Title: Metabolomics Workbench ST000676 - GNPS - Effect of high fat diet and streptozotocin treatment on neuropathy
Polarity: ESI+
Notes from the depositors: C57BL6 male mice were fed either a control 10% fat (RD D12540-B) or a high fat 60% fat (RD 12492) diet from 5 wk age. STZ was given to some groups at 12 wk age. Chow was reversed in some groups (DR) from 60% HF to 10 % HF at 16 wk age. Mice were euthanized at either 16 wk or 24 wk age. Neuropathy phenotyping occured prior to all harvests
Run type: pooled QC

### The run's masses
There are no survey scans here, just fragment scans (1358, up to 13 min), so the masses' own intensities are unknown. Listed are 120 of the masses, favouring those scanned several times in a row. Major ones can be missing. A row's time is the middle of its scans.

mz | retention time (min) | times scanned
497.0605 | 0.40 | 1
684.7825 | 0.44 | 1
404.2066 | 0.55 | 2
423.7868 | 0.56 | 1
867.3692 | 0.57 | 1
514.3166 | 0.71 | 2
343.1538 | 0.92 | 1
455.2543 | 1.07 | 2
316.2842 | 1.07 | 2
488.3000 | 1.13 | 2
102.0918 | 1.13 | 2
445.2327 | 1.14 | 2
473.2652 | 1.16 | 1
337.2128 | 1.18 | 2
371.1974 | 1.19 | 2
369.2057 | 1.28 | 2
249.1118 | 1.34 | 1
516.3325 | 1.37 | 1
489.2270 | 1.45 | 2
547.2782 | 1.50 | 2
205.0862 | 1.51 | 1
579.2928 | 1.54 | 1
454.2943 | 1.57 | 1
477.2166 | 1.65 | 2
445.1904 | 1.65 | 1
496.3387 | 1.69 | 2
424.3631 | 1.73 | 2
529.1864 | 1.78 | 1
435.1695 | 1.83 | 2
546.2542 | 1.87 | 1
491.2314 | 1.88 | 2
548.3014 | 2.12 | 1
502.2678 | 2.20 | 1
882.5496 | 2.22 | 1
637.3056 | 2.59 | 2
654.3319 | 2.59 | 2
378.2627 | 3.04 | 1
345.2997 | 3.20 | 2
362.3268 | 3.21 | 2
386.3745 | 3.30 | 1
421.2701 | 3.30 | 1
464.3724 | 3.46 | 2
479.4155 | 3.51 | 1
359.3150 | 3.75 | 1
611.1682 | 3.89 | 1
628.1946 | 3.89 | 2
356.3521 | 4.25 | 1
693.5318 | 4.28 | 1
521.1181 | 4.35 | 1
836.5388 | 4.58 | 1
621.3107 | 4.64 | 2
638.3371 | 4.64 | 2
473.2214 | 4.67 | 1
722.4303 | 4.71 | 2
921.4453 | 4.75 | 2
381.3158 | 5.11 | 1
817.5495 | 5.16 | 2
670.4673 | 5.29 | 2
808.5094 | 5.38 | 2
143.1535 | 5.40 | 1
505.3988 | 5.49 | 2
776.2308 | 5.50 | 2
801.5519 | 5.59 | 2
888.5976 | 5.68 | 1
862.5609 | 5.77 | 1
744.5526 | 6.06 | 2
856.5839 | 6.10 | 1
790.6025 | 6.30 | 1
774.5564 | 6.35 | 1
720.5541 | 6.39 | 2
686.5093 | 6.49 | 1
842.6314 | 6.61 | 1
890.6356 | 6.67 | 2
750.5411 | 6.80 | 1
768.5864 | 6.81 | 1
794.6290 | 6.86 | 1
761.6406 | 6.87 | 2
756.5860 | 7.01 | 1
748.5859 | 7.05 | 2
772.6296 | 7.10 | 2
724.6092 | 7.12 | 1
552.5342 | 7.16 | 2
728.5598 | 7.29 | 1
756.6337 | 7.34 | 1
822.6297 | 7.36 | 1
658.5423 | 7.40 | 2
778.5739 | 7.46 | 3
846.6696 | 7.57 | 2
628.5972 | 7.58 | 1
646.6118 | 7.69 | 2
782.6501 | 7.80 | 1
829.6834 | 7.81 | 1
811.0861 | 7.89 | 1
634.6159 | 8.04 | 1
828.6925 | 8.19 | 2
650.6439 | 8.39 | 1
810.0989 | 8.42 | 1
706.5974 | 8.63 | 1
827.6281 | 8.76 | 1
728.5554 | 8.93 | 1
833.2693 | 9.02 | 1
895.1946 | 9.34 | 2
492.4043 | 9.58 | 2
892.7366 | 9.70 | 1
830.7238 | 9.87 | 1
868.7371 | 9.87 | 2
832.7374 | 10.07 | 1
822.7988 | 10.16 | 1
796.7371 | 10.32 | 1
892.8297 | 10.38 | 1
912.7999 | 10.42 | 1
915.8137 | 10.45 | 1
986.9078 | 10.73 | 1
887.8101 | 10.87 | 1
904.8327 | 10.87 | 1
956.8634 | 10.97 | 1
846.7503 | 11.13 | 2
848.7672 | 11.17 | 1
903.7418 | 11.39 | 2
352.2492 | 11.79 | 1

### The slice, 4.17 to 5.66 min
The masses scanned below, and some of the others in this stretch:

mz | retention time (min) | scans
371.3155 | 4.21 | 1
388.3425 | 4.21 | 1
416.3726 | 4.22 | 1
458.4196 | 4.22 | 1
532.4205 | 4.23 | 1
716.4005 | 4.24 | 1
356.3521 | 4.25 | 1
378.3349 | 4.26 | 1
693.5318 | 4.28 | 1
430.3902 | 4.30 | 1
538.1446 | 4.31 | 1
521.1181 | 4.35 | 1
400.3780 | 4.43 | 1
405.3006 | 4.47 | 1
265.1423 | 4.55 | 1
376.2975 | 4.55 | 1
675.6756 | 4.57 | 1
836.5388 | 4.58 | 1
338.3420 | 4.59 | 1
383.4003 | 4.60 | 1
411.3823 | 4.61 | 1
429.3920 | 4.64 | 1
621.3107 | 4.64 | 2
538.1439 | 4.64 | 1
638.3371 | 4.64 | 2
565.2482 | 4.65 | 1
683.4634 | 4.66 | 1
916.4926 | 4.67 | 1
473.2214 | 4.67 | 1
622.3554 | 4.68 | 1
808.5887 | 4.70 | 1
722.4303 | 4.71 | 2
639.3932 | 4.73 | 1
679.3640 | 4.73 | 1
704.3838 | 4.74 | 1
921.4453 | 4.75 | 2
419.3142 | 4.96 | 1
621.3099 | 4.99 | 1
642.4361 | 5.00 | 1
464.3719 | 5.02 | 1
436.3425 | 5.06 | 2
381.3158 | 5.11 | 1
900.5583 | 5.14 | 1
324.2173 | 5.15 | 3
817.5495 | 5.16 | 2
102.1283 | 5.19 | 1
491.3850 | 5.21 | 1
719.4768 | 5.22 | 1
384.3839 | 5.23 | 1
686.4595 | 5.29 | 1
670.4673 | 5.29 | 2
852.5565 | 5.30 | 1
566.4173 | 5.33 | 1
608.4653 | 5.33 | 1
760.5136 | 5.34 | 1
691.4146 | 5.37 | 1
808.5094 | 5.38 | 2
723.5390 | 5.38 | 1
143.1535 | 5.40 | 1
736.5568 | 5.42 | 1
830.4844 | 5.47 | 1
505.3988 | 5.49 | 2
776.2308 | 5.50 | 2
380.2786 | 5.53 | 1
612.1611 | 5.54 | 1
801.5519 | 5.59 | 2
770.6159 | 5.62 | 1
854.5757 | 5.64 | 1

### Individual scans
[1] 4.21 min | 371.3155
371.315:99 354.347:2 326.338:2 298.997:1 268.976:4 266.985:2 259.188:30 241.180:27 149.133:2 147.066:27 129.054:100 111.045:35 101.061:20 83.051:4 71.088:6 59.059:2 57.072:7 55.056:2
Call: Di(2-ethylhexyl) adipate, C22H42O4, [M+H]+, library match (level 2). SMILES CCCCC(CC)COC(=O)CCCCC(=O)OCC(CC)CCCC. Belongs to Fatty Acyls.
Annotated peaks: 371.315 = precursor; 241.180 = C14H25O3+ (piece *C(=O)CCCCC(=O)OCC(CC)CCCC); 147.066 = C6H11O4+; 129.054 = C6H9O3+; 111.045 = C6H7O2+

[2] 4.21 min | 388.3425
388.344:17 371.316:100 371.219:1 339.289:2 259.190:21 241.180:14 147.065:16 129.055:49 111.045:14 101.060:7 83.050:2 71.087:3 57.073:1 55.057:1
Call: Comes out with scan 1, and the two masses fit one molecule, C22H42O4, as [M+H]+ there and [M+NH4]+ here. The ion is then C22H46NO4+.
Annotated peaks: 388.344 = precursor; 371.316 = C22H43O4+; 259.190 = C14H27O4+; 147.065 = C6H11O4+; 129.055 = C6H9O3+; 111.045 = C6H7O2+; 101.060 = C5H9O2+

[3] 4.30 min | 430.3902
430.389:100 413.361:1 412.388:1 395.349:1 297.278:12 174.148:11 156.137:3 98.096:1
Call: Likely formula C25H51NO4 ([M+H]+, ion C25H52NO4+). (p = 0.97). Likely class: Fatty Acyls.
Annotated peaks: 430.389 = precursor; 413.361 = C25H49O4+; 297.278 = C19H37O2+; 174.148 = C9H20NO2+; 98.096 = C6H12N+
Candidates for C25H51NO4 [M+H]+, with the chance of each: 0.17 CCCCCCCCCCCCCCCC(=O)OC(C)CN(CC(C)O)CC(C)O (in silico); 0.83 not listed

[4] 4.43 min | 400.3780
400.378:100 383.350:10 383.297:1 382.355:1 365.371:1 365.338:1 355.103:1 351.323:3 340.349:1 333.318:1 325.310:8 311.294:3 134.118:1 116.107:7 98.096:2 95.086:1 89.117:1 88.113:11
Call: Likely formula C24H49NO3 ([M+H]+, ion C24H50NO3+). (p = 0.95). Likely class: Fatty Acyls.
Annotated peaks: 400.378 = precursor; 383.350 = C24H47O3+; 325.310 = C21H41O2+; 311.294 = C20H39O2+; 134.118 = C6H16NO2+; 116.107 = C6H14NO+; 98.096 = C6H12N+; 95.086 = C7H11+; 88.113 = C5H14N+
Candidates for C24H49NO3 [M+H]+, with the chance of each: 0.06 N,N-bis(2-hydroxypropyl)octadecanamide, CCCCCCCCCCCCCCCCCC(=O)N(CC(C)O)CC(C)O; 0.04 N,N-bis(3-hydroxypropyl)octadecanamide, CCCCCCCCCCCCCCCCCC(=O)N(CCCO)CCCO; 0.90 not listed

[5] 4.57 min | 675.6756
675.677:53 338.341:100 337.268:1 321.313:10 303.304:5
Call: Ion formula C44H87N2O2+; adduct and structure open. (p = 0.98). Likely class: Fatty Acyls.
Annotated peaks: 675.677 = precursor; 338.341 = C22H44NO+; 303.304 = C22H39+

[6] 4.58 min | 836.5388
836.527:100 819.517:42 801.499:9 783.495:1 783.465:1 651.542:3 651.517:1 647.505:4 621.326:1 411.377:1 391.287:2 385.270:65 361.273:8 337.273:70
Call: Likely formula C46H75O10P ([M+NH4]+, ion C46H79NO10P+). (p = 0.99). Likely class: Glycerophospholipids.
Annotated peaks: 819.517 = C46H76O10P+; 385.270 = C18H42O6P+; 361.273 = C23H37O3+; 337.273 = C21H37O3+

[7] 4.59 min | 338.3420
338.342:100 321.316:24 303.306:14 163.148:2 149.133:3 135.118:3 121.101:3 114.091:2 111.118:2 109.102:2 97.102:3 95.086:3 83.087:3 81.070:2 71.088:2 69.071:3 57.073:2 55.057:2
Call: Ion formula C22H44NO+; adduct and structure open. (p = 1.00). Likely class: Fatty Acyls.
Annotated peaks: 338.342 = precursor; 321.316 = C22H41O+; 303.306 = C22H39+; 163.148 = C12H19+; 149.133 = C11H17+; 135.118 = C10H15+; 121.101 = C9H13+; 114.091 = C6H12NO+; 111.118 = C8H15+; 109.102 = C8H13+; 97.102 = C7H13+; 95.086 = C7H11+; 81.070 = C6H9+

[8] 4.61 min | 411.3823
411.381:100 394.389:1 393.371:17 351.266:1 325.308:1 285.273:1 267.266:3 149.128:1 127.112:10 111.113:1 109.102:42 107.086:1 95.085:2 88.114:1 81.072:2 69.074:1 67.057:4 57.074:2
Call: Ion formula C26H51O3+; adduct and structure open. (p = 1.00). Likely class: Fatty Acyls.
Annotated peaks: 411.381 = precursor; 393.371 = C26H49O2+; 127.112 = C8H15O+; 109.102 = C8H13+

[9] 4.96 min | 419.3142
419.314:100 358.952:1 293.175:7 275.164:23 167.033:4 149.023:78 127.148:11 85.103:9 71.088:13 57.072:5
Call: Ion formula C26H43O4+; adduct and structure open. (p = 0.99). Likely class: Benzene and substituted derivatives.
Annotated peaks: 419.314 = precursor; 293.175 = C17H25O4+; 275.164 = C17H23O3+; 167.033 = C8H7O4+; 149.023 = C8H5O3+; 127.148 = C9H19+

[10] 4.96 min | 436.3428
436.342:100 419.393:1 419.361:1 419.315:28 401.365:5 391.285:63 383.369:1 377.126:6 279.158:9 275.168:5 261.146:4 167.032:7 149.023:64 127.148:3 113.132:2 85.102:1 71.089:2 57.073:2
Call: Likely formula C26H42O4 ([M+NH4]+, ion C26H46NO4+). (p = 0.93). Likely class: Benzene and substituted derivatives.
Annotated peaks: 436.342 = precursor; 419.315 = C26H43O4+; 391.285 = C24H39O4+; 279.158 = C16H23O4+; 149.023 = C8H5O3+; 127.148 = C9H19+

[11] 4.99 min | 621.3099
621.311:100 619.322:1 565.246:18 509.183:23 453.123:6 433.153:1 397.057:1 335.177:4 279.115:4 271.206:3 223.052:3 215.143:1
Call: Likely formula C33H50O7P2 ([M+H]+, ion C33H51O7P2+). (p = 0.92). Likely class: Benzene and substituted derivatives.
Annotated peaks: 621.311 = precursor; 565.246 = C29H43O7P2+; 509.183 = C25H35O7P2+; 453.123 = C21H27O7P2+; 433.153 = C19H31O7P2+; 335.177 = C19H28O3P+; 279.115 = C15H20O3P+; 271.206 = C19H27O+; 223.052 = C11H12O3P+; 215.143 = C15H19O+

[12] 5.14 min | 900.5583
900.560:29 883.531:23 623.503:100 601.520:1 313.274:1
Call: Likely formula C47H79O13P ([M+NH4]+, ion C47H83NO13P+). (p = 1.00). Likely class: Glycerophospholipids.
Annotated peaks: 900.560 = precursor; 883.531 = C47H80O13P+

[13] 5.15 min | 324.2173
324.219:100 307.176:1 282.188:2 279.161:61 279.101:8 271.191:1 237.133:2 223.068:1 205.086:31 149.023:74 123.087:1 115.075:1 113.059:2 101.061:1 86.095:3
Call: Ion formula C18H30NO4+; adduct and structure open. A better scan would help confirm this. (p = 0.94).
Annotated peaks: 324.219 = precursor; 279.161 = C16H23O4+; 149.023 = C8H5O3+

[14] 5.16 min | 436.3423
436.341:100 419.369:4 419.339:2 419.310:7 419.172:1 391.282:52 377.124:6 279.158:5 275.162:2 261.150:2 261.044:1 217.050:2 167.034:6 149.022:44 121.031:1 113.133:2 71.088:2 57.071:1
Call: Ion formula C26H46NO4+; adduct and structure open. (p = 0.90). Likely class: Benzene and substituted derivatives. A better scan would help confirm this.
Annotated peaks: 436.341 = precursor; 391.282 = C24H39O4+; 279.158 = C16H23O4+; 167.034 = C8H7O4+
Candidates for C26H42O4 [M+NH4]+, with the chance of each: 0.18 Diisononyl phthalate, CC(C)CCCCCCOC(=O)c1ccccc1C(=O)OCCCCCCC(C)C; 0.04 Dinonyl phthalate, CCCCCCCCCOC(=O)c1ccccc1C(=O)OCCCCCCCCC; 0.03 2-(3-methylheptadecan-4-yloxycarbonyl)benzoic acid, CCCCCCCCCCCCCC(OC(=O)c1ccccc1C(=O)O)C(C)CC; 0.03 2-(2-methylheptadecan-4-yloxycarbonyl)benzoic acid, CCCCCCCCCCCCCC(CC(C)C)OC(=O)c1ccccc1C(=O)O; 0.03 2-(15-methylheptadecoxycarbonyl)benzoic acid, CCC(C)CCCCCCCCCCCCCCOC(=O)c1ccccc1C(=O)O; 0.69 not listed

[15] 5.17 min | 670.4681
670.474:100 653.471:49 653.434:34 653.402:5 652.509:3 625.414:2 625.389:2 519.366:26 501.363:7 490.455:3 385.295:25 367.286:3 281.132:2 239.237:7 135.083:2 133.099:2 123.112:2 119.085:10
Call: Formula candidates: C37H68NO7S+, score 0.14. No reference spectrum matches.

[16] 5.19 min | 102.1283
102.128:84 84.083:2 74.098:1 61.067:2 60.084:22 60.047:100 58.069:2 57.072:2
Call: Best ion formula, uncertain: C6H16N+. Much of the strong signal is not assigned to this ion.

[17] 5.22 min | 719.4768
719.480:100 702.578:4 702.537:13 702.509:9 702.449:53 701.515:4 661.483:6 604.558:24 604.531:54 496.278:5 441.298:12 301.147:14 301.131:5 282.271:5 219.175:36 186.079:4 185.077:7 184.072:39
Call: The ion is best explained as C42H68N2NaO4S+.
Annotated peaks: 719.480 = precursor; 702.449 = C42H65NNaO4S+; 661.483 = C41H68NNaO2S+•; 604.531 = C41H68N2O+•; 301.147 = C15H25O4S+; 301.131 = C18H18N2NaO+; 219.175 = C15H23O+

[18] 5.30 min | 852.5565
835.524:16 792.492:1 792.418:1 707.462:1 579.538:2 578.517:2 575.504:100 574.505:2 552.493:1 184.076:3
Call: Lipid: PI 34:2 (C43H79O13P, [M+NH4]+).
Annotated peaks: 575.504 = C37H67O4+

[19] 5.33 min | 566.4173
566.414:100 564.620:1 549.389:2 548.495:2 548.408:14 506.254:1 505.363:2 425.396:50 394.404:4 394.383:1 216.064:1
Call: Fragments are those of a lysophosphatidylethanolamine. Mass fits LPE 24:0, C29H60NO7P, as [M+H]+.
Annotated peaks: 566.414 = precursor; 548.408 = C29H59NO6P+; 505.363 = C27H54O6P+; 394.404 = C26H52NO+

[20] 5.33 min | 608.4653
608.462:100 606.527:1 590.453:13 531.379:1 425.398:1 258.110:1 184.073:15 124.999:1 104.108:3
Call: Fragments are those of a lysophosphatidylcholine. Mass fits LPC 24:0, C32H66NO7P, as [M+H]+.
Annotated peaks: 608.462 = precursor; 590.453 = C32H65NO6P+; 425.398 = C27H53O3+; 258.110 = C8H21NO6P+; 184.073 = C5H15NO4P+; 104.108 = C5H14NO+

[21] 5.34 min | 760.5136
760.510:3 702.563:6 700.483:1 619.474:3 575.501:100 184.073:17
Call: Level 3: PS 34:2 | C40H74NO10P | [M+H]+. Only the total of carbons and double bonds is known.
Annotated peaks: 760.510 = precursor; 575.501 = C37H67O4+

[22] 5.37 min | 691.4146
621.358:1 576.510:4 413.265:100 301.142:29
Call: Best ion formula, uncertain: C40H60NaO8+. (p = 0.68).
Annotated peaks: 413.265 = C24H38NaO4+

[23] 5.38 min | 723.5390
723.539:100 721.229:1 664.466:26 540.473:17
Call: Likely formula C39H77N2O6P ([M+Na]+, ion C39H77N2NaO6P+). (p = 0.97). Likely class: Sphingolipids.
Annotated peaks: 723.539 = precursor; 664.466 = C36H68NNaO6P+; 540.473 = C34H63NNaO2+

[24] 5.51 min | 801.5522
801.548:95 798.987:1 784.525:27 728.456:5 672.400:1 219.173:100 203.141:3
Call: Tentatively Irganox 3114, CC(C)(C)c1cc(Cn2c(=O)n(Cc3cc(C(C)(C)C)c(O)c(C(C)(C)C)c3)c(=O)n(Cc3cc(C(C)(C)C)c(O)c(C(C)(C)C)c3)c2=O)cc(C(C)(C)C)c1O (C48H69N3O6, [M+NH4]+). (p = 0.66). Likely class: Benzene and substituted derivatives.
Annotated peaks: 801.548 = precursor; 784.525 = C48H70N3O6+
Candidates for C48H69N3O6 [M+NH4]+, with the chance of each: 0.66 Irganox 3114, CC(C)(C)c1cc(Cn2c(=O)n(Cc3cc(C(C)(C)C)c(O)c(C(C)(C)C)c3)c(=O)n(Cc3cc(C(C)(C)C)c(O)c(C(C)(C)C)c3)c2=O)cc(C(C)(C)C)c1O; 0.34 not listed

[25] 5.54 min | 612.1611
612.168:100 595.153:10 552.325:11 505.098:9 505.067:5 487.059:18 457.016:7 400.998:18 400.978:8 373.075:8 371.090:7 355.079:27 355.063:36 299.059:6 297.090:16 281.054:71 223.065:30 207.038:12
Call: Likely siloxane background ion. A better scan would help confirm this. (p = 0.93)

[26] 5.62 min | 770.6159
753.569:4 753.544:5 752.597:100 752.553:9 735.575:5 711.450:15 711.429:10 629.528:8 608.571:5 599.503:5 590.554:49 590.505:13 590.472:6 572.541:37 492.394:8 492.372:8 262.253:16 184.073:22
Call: Best ion formula, uncertain: C44H84NO9+. (p = 0.76).
Annotated peaks: 735.575 = C44H79O8+; 590.554 = C38H72NO3+; 590.505 = C41H66O2+•; 572.541 = C38H70NO2+; 262.253 = C18H32N+

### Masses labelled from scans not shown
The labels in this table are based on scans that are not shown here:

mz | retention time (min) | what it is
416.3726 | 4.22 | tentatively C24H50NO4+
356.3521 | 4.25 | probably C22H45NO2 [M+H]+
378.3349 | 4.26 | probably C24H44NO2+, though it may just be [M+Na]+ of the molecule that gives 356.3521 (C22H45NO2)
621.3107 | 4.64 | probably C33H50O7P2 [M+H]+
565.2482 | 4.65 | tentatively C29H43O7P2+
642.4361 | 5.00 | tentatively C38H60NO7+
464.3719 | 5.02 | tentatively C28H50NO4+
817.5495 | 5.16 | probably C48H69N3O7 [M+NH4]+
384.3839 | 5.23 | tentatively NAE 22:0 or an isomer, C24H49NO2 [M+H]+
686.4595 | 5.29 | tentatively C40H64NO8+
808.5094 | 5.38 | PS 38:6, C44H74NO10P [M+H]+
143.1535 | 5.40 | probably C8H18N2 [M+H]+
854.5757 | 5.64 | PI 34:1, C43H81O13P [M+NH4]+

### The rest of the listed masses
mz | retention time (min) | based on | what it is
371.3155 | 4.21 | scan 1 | putatively Di(2-ethylhexyl) adipate, C22H42O4 [M+H]+, usually a lab contaminant
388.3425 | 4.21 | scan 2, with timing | probably [M+NH4]+ of the molecule that gives 371.3155 (putatively Di(2-ethylhexyl) adipate), usually a lab contaminant
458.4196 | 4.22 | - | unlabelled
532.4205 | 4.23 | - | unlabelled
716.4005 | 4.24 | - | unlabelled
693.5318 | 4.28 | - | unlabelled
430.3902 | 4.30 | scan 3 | probably C25H51NO4 [M+H]+
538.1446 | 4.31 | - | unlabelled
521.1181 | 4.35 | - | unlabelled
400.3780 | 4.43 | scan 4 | probably C24H49NO3 [M+H]+
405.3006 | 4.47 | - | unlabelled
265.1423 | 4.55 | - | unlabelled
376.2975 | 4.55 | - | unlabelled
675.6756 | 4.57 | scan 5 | C44H87N2O2+
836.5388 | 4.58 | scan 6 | probably C46H75O10P [M+NH4]+
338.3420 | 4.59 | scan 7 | C22H44NO+
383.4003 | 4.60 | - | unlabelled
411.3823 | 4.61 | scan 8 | C26H51O3+
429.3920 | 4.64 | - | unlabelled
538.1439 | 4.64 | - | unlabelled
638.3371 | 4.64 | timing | probably [M+NH4]+ of the molecule that gives 621.3107 (C33H50O7P2)
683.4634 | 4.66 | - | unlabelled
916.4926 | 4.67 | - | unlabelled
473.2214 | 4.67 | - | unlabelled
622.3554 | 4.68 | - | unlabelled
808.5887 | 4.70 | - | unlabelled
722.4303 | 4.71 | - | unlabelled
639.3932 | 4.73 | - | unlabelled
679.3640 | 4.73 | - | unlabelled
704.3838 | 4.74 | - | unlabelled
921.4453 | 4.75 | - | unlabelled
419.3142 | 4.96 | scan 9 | C26H43O4+
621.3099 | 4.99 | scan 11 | probably C33H50O7P2 [M+H]+
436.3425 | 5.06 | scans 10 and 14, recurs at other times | probably C26H42O4 [M+NH4]+ (perhaps background, or a peak's tail)
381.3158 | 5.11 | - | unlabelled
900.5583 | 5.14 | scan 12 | probably C47H79O13P [M+NH4]+
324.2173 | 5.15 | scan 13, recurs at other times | probably C18H30NO4+ (perhaps background, or a peak's tail)
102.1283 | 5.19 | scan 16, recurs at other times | tentatively C6H16N+ (the spectrum may be mixed) (perhaps background, or a peak's tail)
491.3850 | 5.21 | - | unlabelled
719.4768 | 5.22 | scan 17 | C42H68N2NaO4S+
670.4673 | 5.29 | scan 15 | unlabelled
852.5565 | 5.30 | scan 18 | PI 34:2, C43H79O13P [M+NH4]+
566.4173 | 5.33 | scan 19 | LPE 24:0, C29H60NO7P [M+H]+
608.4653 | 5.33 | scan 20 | LPC 24:0, C32H66NO7P [M+H]+
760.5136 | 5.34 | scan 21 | PS 34:2, C40H74NO10P [M+H]+
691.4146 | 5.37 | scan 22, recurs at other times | tentatively C40H60NaO8+ (perhaps background, or a peak's tail)
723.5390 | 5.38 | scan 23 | probably C39H77N2O6P [M+Na]+
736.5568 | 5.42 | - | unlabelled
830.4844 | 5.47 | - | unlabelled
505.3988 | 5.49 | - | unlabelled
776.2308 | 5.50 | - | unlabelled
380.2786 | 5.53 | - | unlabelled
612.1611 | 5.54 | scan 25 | probably a siloxane background ion
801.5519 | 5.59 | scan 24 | tentatively Irganox 3114, C48H69N3O6 [M+NH4]+, usually a lab contaminant
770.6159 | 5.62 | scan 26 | tentatively C44H84NO9+

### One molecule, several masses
- At 4.21 min, 2 masses probably come from one molecule, putatively Di(2-ethylhexyl) adipate (C22H42O4), usually a lab contaminant: 371.3155 [M+H]+ and 388.3425 [M+NH4]+.
- At 4.64 min, 2 masses probably come from one molecule, C33H50O7P2: 621.3107 [M+H]+ and 638.3371 [M+NH4]+.